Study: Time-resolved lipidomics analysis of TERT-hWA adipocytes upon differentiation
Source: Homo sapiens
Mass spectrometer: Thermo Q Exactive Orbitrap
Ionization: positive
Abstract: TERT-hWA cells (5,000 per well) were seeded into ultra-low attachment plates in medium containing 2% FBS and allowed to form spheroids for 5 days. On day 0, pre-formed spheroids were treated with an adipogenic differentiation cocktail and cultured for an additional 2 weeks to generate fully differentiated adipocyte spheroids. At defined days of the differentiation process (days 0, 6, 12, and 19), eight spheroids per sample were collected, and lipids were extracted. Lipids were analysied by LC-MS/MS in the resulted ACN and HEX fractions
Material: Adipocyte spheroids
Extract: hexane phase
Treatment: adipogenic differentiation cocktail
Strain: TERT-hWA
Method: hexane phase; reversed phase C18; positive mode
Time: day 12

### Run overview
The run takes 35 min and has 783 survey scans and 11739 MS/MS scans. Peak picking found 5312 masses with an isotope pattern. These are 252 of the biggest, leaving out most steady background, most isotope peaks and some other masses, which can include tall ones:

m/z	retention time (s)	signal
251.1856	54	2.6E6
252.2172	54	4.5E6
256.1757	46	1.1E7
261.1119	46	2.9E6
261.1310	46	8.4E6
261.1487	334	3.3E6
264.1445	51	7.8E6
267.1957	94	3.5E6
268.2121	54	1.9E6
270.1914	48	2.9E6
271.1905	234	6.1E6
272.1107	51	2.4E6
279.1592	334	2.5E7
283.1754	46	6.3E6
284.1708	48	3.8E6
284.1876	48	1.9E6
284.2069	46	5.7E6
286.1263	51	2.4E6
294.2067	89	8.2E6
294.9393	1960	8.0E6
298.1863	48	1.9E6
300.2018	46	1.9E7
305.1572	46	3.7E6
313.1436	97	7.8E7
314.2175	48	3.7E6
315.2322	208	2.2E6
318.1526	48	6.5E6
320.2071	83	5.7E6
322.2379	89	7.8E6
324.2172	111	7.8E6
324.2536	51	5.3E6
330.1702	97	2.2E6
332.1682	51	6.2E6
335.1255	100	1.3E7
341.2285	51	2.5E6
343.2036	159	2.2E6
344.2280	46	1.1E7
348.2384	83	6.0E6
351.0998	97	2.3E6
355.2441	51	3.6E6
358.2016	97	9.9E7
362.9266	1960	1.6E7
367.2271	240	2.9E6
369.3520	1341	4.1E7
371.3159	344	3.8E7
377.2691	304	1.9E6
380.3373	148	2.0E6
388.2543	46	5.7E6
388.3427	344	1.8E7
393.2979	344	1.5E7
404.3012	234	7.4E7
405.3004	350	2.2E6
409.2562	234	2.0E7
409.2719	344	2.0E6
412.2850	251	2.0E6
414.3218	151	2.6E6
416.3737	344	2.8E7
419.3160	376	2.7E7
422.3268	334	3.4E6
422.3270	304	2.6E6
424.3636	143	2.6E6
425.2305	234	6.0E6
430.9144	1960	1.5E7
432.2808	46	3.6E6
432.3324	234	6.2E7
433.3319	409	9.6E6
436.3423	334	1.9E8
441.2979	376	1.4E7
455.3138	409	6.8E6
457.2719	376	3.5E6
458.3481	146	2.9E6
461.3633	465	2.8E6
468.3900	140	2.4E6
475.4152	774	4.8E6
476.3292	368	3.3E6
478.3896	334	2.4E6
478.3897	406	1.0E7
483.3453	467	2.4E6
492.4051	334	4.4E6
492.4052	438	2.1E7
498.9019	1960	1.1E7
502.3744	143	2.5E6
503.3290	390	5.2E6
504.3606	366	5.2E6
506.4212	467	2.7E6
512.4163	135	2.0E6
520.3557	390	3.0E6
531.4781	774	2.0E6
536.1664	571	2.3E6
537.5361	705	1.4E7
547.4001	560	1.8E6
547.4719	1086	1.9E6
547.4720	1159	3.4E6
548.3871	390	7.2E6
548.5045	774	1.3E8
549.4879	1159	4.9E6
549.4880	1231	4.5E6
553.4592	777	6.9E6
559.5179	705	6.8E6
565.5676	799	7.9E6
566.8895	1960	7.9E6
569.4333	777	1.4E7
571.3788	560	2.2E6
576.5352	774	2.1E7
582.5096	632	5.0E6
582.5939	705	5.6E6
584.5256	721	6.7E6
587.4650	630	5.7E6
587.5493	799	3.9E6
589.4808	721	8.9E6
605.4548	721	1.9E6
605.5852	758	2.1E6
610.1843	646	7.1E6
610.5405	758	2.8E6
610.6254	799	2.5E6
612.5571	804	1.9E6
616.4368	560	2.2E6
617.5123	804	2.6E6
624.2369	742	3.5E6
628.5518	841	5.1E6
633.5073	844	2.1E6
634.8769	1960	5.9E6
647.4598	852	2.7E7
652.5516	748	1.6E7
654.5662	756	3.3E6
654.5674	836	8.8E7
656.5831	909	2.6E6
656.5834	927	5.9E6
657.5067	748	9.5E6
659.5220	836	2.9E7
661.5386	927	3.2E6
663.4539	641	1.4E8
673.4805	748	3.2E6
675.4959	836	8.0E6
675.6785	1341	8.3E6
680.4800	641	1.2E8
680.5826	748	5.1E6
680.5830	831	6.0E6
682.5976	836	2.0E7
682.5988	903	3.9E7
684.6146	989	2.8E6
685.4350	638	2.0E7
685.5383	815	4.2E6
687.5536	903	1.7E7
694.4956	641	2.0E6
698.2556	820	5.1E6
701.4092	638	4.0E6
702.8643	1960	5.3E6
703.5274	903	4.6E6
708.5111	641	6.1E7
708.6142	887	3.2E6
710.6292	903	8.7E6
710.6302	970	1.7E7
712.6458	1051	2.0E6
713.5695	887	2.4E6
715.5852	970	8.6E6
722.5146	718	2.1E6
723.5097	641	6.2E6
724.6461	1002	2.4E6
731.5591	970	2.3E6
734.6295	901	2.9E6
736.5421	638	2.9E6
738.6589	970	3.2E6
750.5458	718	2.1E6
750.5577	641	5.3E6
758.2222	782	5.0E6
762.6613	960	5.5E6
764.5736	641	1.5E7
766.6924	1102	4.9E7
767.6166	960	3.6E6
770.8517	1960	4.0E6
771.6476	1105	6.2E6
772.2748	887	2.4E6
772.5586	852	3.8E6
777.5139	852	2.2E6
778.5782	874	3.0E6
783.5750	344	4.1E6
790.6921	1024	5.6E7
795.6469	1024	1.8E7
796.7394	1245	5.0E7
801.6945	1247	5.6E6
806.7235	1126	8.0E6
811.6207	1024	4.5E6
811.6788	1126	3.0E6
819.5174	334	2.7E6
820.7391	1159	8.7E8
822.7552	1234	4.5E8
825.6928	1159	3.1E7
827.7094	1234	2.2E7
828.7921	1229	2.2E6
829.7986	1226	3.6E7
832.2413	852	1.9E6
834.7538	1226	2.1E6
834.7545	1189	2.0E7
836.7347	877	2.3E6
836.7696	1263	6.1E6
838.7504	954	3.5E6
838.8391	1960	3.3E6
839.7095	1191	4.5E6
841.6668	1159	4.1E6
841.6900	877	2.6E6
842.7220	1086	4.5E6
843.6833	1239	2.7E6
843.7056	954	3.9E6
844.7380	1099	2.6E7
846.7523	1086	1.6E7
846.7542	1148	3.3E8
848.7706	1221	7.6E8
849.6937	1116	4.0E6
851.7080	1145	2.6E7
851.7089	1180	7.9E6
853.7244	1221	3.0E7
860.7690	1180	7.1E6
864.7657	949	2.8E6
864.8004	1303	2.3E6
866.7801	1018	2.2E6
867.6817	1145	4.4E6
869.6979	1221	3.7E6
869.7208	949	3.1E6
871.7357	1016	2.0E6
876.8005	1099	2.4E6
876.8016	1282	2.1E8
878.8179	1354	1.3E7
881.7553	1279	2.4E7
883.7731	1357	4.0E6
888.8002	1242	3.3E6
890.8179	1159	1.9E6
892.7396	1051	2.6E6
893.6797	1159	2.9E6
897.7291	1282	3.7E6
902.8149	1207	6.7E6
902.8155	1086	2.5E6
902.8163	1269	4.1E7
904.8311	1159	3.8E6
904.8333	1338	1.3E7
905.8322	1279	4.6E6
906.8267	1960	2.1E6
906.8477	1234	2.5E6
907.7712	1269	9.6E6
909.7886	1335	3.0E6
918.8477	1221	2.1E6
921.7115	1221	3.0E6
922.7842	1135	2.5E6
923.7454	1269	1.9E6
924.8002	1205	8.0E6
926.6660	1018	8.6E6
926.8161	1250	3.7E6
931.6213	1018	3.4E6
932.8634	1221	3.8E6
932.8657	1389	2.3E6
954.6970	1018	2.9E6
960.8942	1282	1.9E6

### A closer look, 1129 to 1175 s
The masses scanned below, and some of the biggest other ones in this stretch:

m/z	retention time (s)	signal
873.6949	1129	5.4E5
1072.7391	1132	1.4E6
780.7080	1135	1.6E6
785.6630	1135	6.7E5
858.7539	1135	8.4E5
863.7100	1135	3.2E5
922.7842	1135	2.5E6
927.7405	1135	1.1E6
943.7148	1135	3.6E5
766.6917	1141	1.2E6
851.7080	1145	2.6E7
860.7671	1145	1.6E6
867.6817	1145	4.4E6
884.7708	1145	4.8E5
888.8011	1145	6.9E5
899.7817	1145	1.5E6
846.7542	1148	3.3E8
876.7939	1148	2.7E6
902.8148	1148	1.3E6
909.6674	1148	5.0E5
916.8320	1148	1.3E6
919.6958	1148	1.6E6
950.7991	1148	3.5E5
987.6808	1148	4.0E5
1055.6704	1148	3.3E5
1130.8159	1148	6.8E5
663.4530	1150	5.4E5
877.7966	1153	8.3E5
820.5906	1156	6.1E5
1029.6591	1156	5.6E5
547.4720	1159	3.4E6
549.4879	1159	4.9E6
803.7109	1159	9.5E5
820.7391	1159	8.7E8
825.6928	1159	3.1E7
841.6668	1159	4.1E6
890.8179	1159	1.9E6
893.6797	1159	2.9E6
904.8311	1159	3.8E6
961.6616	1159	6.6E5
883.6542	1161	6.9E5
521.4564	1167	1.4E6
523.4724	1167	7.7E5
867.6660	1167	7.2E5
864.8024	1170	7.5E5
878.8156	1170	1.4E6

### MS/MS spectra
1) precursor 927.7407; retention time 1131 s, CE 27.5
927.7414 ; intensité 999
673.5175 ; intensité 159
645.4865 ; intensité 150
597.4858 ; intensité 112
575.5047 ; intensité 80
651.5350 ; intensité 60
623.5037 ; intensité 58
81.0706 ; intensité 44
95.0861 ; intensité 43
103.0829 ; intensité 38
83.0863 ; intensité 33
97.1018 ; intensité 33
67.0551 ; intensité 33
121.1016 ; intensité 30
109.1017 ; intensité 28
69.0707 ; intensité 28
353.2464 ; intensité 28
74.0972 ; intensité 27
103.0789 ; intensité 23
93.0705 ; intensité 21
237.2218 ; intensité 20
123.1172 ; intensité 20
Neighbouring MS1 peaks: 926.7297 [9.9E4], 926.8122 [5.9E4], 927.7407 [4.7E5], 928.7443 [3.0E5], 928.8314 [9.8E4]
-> Fragment formulas: 673.5175 C43H70NaO4+, 645.4865 C41H66NaO4+, 597.4858 C37H66NaO4+, 95.0861 C7H11+, 83.0863 C6H11+, 81.0706 C6H9+. C59H100NaO6+; most likely C59H100O6 as [M+Na]+. No structure assigned. (p = 0.95) Likely class: Glycerolipids.

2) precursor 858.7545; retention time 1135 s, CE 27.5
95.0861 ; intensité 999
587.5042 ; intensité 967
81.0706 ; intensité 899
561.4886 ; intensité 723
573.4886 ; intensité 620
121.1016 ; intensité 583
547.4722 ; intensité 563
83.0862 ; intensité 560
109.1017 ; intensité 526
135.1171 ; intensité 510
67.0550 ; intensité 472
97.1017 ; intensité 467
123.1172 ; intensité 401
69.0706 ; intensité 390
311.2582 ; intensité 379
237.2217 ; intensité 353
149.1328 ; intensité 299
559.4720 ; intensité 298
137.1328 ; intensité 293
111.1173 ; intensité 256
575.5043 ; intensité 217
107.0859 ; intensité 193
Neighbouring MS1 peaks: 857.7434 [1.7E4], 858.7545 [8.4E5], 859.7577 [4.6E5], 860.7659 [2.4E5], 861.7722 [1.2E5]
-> Assigned product ions: 587.5042 C38H67O4+, 573.4886 C37H65O4+, 561.4886 C36H65O4+, 121.1016 C9H13+, 95.0861 C7H11+, 81.0706 C6H9+. triacylglycerol; TG 51:4; C54H96O6; [M+NH4]+.

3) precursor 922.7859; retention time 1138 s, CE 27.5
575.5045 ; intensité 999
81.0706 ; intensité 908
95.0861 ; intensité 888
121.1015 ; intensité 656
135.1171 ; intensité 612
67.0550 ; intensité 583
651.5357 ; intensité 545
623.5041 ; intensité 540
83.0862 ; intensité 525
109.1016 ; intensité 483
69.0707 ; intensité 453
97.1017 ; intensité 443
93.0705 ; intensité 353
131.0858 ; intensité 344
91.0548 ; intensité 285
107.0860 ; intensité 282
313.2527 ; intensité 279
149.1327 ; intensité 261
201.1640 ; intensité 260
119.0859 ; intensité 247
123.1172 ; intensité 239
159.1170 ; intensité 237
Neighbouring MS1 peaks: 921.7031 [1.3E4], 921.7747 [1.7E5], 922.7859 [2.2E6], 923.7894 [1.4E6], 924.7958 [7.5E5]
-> Comes out with scan 1, and the two masses fit one molecule, C59H100O6, as [M+Na]+ there and [M+NH4]+ here. Assigned product ions: 575.5045 C37H67O4+, 135.1171 C10H15+, 121.1015 C9H13+, 95.0861 C7H11+, 81.0706 C6H9+, 67.0550 C5H7+. [M+NH4]+ of TG 56:7, C59H100O6 (rule-based lipid annotation).

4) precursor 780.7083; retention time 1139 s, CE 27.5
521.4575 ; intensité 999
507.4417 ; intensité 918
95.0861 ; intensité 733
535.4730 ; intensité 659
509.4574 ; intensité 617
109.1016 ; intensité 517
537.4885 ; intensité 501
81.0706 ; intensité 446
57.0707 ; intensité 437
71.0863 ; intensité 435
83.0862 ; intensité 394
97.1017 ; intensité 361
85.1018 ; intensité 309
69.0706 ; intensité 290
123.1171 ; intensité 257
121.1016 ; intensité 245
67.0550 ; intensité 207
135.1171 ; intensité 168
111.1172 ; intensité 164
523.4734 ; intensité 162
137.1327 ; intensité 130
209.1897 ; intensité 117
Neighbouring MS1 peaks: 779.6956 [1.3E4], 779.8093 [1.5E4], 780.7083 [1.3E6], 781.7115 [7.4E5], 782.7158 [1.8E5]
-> Peaks explained: 535.4730 C34H63O4+, 521.4575 C33H61O4+, 507.4417 C32H59O4+, 95.0861 C7H11+. Level 3: TG 45:1 | C48H90O6 | [M+NH4]+. Only the total of carbons and double bonds is known.

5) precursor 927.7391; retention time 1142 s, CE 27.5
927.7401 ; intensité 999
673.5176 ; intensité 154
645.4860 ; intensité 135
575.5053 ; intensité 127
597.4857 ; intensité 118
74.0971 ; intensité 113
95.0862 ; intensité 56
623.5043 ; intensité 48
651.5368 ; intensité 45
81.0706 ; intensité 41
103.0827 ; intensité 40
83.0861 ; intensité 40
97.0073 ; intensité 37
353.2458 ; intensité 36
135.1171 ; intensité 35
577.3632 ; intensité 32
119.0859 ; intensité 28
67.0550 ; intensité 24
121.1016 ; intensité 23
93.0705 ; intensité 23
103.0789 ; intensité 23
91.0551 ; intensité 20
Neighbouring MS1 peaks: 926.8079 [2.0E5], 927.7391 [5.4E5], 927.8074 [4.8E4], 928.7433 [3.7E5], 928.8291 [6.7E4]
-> Comes out with scan 3, and the two masses fit one molecule, C59H100O6, as [M+NH4]+ there and [M+Na]+ here. That would make the ion C59H100NaO6+.

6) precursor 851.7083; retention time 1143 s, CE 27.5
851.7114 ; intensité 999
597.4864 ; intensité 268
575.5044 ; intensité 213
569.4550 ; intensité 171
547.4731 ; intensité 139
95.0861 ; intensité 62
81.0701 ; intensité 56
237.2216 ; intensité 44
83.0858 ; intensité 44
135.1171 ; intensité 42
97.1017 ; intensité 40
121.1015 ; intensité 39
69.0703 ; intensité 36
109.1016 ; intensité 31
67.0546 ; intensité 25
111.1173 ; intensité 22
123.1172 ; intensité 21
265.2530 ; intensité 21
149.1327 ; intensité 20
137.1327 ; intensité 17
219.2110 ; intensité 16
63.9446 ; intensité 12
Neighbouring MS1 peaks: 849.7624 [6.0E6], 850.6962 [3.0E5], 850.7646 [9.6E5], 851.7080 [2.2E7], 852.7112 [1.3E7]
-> Fragment formulas: 597.4864 C37H66NaO4+, 569.4550 C35H62NaO4+, 95.0861 C7H11+. C53H96NaO6+; most likely C53H96O6 as [M+Na]+. No structure assigned. (p = 0.92) Likely class: Glycerolipids.

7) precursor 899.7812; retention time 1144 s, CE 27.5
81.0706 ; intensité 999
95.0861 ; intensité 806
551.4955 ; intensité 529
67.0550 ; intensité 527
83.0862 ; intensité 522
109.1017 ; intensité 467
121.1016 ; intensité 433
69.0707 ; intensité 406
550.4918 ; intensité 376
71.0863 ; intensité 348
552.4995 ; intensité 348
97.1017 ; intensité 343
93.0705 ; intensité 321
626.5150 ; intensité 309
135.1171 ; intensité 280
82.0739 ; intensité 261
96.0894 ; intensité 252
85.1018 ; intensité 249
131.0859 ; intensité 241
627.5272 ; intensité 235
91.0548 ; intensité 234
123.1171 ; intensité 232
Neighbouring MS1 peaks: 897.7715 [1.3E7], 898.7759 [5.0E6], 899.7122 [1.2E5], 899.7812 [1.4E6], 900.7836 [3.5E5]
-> The ion is C56H103N2O6+. This ion alone may not settle the call. (p = 0.97)

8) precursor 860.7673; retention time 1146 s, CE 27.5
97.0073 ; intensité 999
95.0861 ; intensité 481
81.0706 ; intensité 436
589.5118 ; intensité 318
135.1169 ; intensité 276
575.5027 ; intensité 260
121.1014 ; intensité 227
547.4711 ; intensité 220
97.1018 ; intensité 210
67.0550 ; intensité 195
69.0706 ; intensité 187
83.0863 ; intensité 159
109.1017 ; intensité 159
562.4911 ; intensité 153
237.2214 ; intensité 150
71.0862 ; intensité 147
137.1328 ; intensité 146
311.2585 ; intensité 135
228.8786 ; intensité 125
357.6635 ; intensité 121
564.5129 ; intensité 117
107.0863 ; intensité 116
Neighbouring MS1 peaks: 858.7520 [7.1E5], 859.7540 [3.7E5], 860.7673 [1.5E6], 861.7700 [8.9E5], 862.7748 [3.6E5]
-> Assigned product ions: 95.0861 C7H11+, 81.0706 C6H9+. Level 3: TG 51:3 | C54H98O6 | [M+NH4]+.

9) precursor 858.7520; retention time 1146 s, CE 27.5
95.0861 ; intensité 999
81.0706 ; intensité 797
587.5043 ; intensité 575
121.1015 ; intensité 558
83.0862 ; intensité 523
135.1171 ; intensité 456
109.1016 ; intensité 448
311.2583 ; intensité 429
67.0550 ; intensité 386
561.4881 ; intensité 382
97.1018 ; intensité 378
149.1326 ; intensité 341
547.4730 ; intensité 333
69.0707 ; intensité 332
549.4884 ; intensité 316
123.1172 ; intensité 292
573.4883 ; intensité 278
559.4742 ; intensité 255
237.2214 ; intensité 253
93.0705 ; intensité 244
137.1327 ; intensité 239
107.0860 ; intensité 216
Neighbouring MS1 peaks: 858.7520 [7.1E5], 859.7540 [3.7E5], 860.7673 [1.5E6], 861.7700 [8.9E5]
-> Assigned ions: 587.5043 C38H67O4+, 95.0861 C7H11+, 81.0706 C6H9+. Level 3: TG 51:4 | C54H96O6 | [M+NH4]+. Only the total of carbons and double bonds is known.

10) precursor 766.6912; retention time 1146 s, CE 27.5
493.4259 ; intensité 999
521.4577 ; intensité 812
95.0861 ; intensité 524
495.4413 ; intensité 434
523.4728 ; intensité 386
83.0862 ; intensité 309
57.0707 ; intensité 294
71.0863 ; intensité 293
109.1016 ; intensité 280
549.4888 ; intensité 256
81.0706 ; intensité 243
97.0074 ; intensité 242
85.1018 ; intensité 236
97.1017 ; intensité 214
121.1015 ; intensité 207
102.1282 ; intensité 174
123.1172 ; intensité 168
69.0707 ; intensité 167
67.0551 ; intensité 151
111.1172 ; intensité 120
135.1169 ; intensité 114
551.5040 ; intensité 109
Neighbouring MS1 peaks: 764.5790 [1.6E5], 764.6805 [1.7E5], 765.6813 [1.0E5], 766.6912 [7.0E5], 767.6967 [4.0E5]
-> Assigned ions: 521.4577 C33H61O4+, 493.4259 C31H57O4+, 95.0861 C7H11+. The ion is C47H92NO6+. (p = 1.00) Likely class: Glycerolipids.

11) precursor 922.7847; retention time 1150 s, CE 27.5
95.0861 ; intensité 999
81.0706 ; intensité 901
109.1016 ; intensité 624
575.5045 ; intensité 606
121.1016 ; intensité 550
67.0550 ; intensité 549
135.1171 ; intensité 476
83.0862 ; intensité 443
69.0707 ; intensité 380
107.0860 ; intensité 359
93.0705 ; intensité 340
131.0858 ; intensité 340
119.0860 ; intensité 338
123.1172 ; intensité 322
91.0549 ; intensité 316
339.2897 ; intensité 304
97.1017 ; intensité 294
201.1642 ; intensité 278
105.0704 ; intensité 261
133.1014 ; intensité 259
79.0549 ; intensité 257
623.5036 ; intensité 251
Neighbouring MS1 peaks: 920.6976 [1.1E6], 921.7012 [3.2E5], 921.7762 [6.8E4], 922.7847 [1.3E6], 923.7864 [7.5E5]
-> This mass peaks at the same time as that of scan 1, and the two masses fit one molecule, C59H100O6, as [M+Na]+ there and [M+NH4]+ here. Lipid: TG 56:7 (C59H100O6, [M+NH4]+).

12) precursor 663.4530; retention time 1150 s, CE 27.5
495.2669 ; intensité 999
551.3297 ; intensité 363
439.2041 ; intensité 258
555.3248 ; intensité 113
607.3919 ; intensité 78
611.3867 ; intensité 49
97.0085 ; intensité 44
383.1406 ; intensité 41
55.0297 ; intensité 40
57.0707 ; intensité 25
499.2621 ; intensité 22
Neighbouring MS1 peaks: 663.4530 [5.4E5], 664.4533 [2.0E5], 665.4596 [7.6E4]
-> The precursor loses C4H8 (butene) to 607.3919. Tris(2,4-di-tert-butylphenyl)phosphate, C42H63O4P, [M+H]+, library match (level 2). SMILES CC(C)(C)c1ccc(OP(=O)(Oc2ccc(C(C)(C)C)cc2C(C)(C)C)Oc2ccc(C(C)(C)C)cc2C(C)(C)C)c(C(C)(C)C)c1 No standard was run, so an isomer is possible.

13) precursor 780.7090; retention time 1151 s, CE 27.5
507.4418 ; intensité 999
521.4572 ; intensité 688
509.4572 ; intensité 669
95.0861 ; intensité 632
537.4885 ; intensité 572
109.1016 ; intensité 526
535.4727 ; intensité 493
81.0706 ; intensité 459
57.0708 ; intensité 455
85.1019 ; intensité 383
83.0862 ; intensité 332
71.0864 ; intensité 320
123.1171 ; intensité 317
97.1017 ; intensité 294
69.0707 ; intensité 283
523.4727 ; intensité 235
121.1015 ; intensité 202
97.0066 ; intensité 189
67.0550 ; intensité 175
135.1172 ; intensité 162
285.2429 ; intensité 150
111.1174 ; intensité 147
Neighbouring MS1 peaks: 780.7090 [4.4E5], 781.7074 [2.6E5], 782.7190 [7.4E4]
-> Peaks explained: 537.4885 C34H65O4+, 521.4572 C33H61O4+, 509.4572 C32H61O4+, 507.4418 C32H59O4+, 109.1016 C8H13+, 95.0861 C7H11+. The ion is C48H94NO6+. (p = 1.00) Likely class: Glycerolipids.

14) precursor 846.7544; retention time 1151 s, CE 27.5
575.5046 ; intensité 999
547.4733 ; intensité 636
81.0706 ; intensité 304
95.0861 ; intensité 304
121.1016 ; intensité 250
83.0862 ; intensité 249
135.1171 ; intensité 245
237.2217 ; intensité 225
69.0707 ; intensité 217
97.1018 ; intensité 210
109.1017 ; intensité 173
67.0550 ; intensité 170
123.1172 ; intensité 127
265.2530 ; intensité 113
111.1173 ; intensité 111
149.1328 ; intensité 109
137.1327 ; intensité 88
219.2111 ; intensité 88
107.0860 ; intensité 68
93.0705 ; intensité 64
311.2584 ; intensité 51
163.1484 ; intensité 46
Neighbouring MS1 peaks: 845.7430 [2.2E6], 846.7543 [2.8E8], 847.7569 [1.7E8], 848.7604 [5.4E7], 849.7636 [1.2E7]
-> Comes out with scan 6, and together they fit one molecule, C53H96O6, as [M+Na]+ there and [M+NH4]+ here. Fragments: 575.5046 C37H67O4+, 547.4733 C35H63O4+. triacylglycerol; TG 50:3; C53H96O6; [M+NH4]+. Sum composition; the individual chains are not resolved.

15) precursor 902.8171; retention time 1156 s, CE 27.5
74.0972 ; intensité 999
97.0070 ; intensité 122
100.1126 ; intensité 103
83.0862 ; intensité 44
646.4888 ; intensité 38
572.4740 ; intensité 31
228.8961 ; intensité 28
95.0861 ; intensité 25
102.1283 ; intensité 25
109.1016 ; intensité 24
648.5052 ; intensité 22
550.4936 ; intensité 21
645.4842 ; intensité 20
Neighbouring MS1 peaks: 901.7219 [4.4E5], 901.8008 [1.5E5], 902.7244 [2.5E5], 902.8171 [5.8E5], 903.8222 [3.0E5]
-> The ion is C57H108NO6+. (p = 0.98) Likely class: Glycerolipids.

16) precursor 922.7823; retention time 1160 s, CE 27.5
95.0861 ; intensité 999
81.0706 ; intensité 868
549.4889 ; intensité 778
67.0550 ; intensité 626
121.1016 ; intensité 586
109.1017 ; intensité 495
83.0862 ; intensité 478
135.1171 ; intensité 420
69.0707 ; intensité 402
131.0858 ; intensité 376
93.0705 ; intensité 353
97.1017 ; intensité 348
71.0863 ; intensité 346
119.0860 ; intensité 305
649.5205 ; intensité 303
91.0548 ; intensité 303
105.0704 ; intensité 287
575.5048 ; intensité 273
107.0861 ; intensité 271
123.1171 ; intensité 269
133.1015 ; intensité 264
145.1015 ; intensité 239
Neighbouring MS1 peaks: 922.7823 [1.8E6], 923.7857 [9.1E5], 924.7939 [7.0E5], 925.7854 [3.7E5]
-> This mass peaks at the same time as that of scan 1, and the two masses fit one molecule, C59H100O6, as [M+Na]+ there and [M+NH4]+ here. Fragment formulas: 549.4889 C35H65O4+, 95.0861 C7H11+, 81.0706 C6H9+. triacylglycerol; TG 56:7; C59H100O6; [M+NH4]+. Sum composition; the individual chains are not resolved.

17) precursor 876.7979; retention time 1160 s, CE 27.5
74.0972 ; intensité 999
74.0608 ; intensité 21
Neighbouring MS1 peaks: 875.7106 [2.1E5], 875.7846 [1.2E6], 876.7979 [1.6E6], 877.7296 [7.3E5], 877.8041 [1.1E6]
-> Ion formula probably C55H104NO6+. The selected precursor is its M+2 isotope peak. (p = 0.50)

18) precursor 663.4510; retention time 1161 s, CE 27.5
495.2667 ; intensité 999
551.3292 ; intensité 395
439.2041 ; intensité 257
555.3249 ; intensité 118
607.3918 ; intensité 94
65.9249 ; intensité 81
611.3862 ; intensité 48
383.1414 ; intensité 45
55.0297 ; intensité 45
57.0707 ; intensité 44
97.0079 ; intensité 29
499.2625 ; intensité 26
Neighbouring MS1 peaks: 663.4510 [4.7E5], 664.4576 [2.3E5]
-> Assigned product ions: 551.3292 C34H48O4P+, 495.2667 C30H40O4P+, 439.2041 C26H32O4P+. Level 2: Tris(2,4-di-tert-butylphenyl)phosphate | C42H63O4P | [M+H]+ | CC(C)(C)c1ccc(OP(=O)(Oc2ccc(C(C)(C)C)cc2C(C)(C)C)Oc2ccc(C(C)(C)C)cc2C(C)(C)C)c(C(C)(C)C)c1 Isomers are not excluded. (Organic phosphoric acids and derivatives)

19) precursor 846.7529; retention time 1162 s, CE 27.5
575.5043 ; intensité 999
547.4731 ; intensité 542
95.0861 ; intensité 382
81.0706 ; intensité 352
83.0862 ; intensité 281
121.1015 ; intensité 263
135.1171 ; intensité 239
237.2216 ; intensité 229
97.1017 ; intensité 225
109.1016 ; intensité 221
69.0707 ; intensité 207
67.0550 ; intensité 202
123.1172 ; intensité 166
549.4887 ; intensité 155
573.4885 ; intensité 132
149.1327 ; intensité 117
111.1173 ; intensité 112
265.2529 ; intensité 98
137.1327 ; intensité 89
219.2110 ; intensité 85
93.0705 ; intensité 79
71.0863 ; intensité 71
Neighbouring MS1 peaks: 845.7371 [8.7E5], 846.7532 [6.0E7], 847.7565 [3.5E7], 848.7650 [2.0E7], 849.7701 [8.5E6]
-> This mass peaks at the same time as that of scan 6, and the two masses fit one molecule, C53H96O6, as [M+Na]+ there and [M+NH4]+ here. Fragments: 575.5043 C37H67O4+, 547.4731 C35H63O4+. triacylglycerol; TG 50:3; C53H96O6; [M+NH4]+. Only the total of carbons and double bonds is known.

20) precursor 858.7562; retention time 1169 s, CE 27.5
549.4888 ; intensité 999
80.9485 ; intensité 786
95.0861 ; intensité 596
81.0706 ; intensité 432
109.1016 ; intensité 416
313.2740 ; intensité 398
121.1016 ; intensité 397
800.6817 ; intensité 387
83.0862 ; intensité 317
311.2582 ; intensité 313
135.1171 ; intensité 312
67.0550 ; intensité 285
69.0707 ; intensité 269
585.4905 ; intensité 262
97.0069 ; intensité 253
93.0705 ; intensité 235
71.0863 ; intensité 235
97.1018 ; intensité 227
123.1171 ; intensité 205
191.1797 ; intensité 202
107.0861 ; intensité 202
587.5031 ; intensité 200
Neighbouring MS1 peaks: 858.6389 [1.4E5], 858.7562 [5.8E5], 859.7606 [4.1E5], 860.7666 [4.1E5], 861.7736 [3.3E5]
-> Fragment formulas: 549.4888 C35H65O4+, 313.2740 C19H37O3+, 121.1016 C9H13+, 109.1016 C8H13+, 95.0861 C7H11+, 81.0706 C6H9+. The ion is C54H100NO6+. (p = 0.98) Likely class: Glycerolipids.

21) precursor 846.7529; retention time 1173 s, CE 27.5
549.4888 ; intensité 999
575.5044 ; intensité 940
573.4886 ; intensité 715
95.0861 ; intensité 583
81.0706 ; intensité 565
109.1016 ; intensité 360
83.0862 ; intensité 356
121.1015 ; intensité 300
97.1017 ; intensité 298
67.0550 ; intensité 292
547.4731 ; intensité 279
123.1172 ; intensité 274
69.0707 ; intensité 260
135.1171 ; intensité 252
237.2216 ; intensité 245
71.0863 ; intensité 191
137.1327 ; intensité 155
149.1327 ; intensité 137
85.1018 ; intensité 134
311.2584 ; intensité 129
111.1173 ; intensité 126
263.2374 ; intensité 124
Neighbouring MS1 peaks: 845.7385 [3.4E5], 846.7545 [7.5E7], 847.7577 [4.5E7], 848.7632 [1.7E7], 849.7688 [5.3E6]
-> This mass peaks at the same time as that of scan 6, and the two masses fit one molecule, C53H96O6, as [M+Na]+ there and [M+NH4]+ here. Assigned product ions: 575.5044 C37H67O4+, 549.4888 C35H65O4+. Level 3: TG 50:3 | C53H96O6 | [M+NH4]+.

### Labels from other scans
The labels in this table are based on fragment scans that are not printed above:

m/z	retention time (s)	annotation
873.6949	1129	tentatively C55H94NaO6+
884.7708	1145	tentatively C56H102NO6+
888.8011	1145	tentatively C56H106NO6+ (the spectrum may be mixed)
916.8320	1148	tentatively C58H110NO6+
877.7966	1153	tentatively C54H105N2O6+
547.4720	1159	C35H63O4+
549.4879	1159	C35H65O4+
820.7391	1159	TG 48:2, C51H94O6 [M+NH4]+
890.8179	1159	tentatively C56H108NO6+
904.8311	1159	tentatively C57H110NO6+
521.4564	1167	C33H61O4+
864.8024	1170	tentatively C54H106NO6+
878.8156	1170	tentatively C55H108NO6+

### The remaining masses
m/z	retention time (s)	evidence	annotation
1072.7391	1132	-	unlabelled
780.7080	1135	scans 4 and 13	TG 45:1, C48H90O6 [M+NH4]+
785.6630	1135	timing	probably [M+Na]+ of the molecule that gives 780.7080 (TG 45:1)
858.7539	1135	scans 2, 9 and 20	TG 51:4, C54H96O6 [M+NH4]+
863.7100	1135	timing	probably [M+Na]+ of the molecule that gives 858.7539 (TG 51:4)
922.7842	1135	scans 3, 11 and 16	TG 56:7, C59H100O6 [M+NH4]+
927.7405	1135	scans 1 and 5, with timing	probably [M+Na]+ of the molecule that gives 922.7842 (TG 56:7)
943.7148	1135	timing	probably [M+K]+ of the molecule that gives 922.7842 (TG 56:7)
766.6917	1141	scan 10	C47H92NO6+
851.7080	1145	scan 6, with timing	probably [M+Na]+ of the molecule that gives 846.7542 (TG 50:3)
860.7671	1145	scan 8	TG 51:3, C54H98O6 [M+NH4]+
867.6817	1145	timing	probably [M+K]+ of the molecule that gives 846.7542 (TG 50:3)
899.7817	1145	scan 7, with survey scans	probably an isotope peak of 896.7684, and not the ion that its scan alone suggests
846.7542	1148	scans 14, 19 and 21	TG 50:3, C53H96O6 [M+NH4]+
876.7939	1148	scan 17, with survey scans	probably an isotope peak of 874.7830
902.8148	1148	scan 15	C57H108NO6+
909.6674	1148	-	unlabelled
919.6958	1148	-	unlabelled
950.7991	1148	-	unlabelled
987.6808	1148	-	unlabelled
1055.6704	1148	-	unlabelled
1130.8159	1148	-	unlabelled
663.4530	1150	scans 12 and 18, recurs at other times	putatively Tris(2,4-di-tert-butylphenyl)phosphate, C42H63O4P [M+H]+, usually a lab contaminant (perhaps background, or a peak's tail)
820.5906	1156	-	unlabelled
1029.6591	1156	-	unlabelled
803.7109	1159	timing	probably [M+H]+ of the molecule that gives 820.7391 (TG 48:2)
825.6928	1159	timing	probably [M+Na]+ of the molecule that gives 820.7391 (TG 48:2)
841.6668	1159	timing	probably [M+K]+ of the molecule that gives 820.7391 (TG 48:2)
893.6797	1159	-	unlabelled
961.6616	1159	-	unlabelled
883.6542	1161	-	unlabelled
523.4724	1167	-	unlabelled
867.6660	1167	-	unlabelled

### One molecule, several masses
- At 1135 s, 3 masses probably come from one molecule, TG 56:7 (C59H100O6): 922.7842 [M+NH4]+, 927.7405 [M+Na]+ and 943.7148 [M+K]+.
- At 1135 s, 2 masses probably come from one molecule, TG 45:1 (C48H90O6): 780.7080 [M+NH4]+ and 785.6630 [M+Na]+.
- At 1135 s, 2 masses probably come from one molecule, TG 51:4 (C54H96O6): 858.7539 [M+NH4]+ and 863.7100 [M+Na]+.
- At 1148 s, 3 masses probably come from one molecule, TG 50:3 (C53H96O6): 846.7542 [M+NH4]+, 851.7080 [M+Na]+ and 867.6817 [M+K]+.
- At 1159 s, 4 masses probably come from one molecule, TG 48:2 (C51H94O6): 820.7391 [M+NH4]+, 803.7109 [M+H]+, 825.6928 [M+Na]+ and 841.6668 [M+K]+.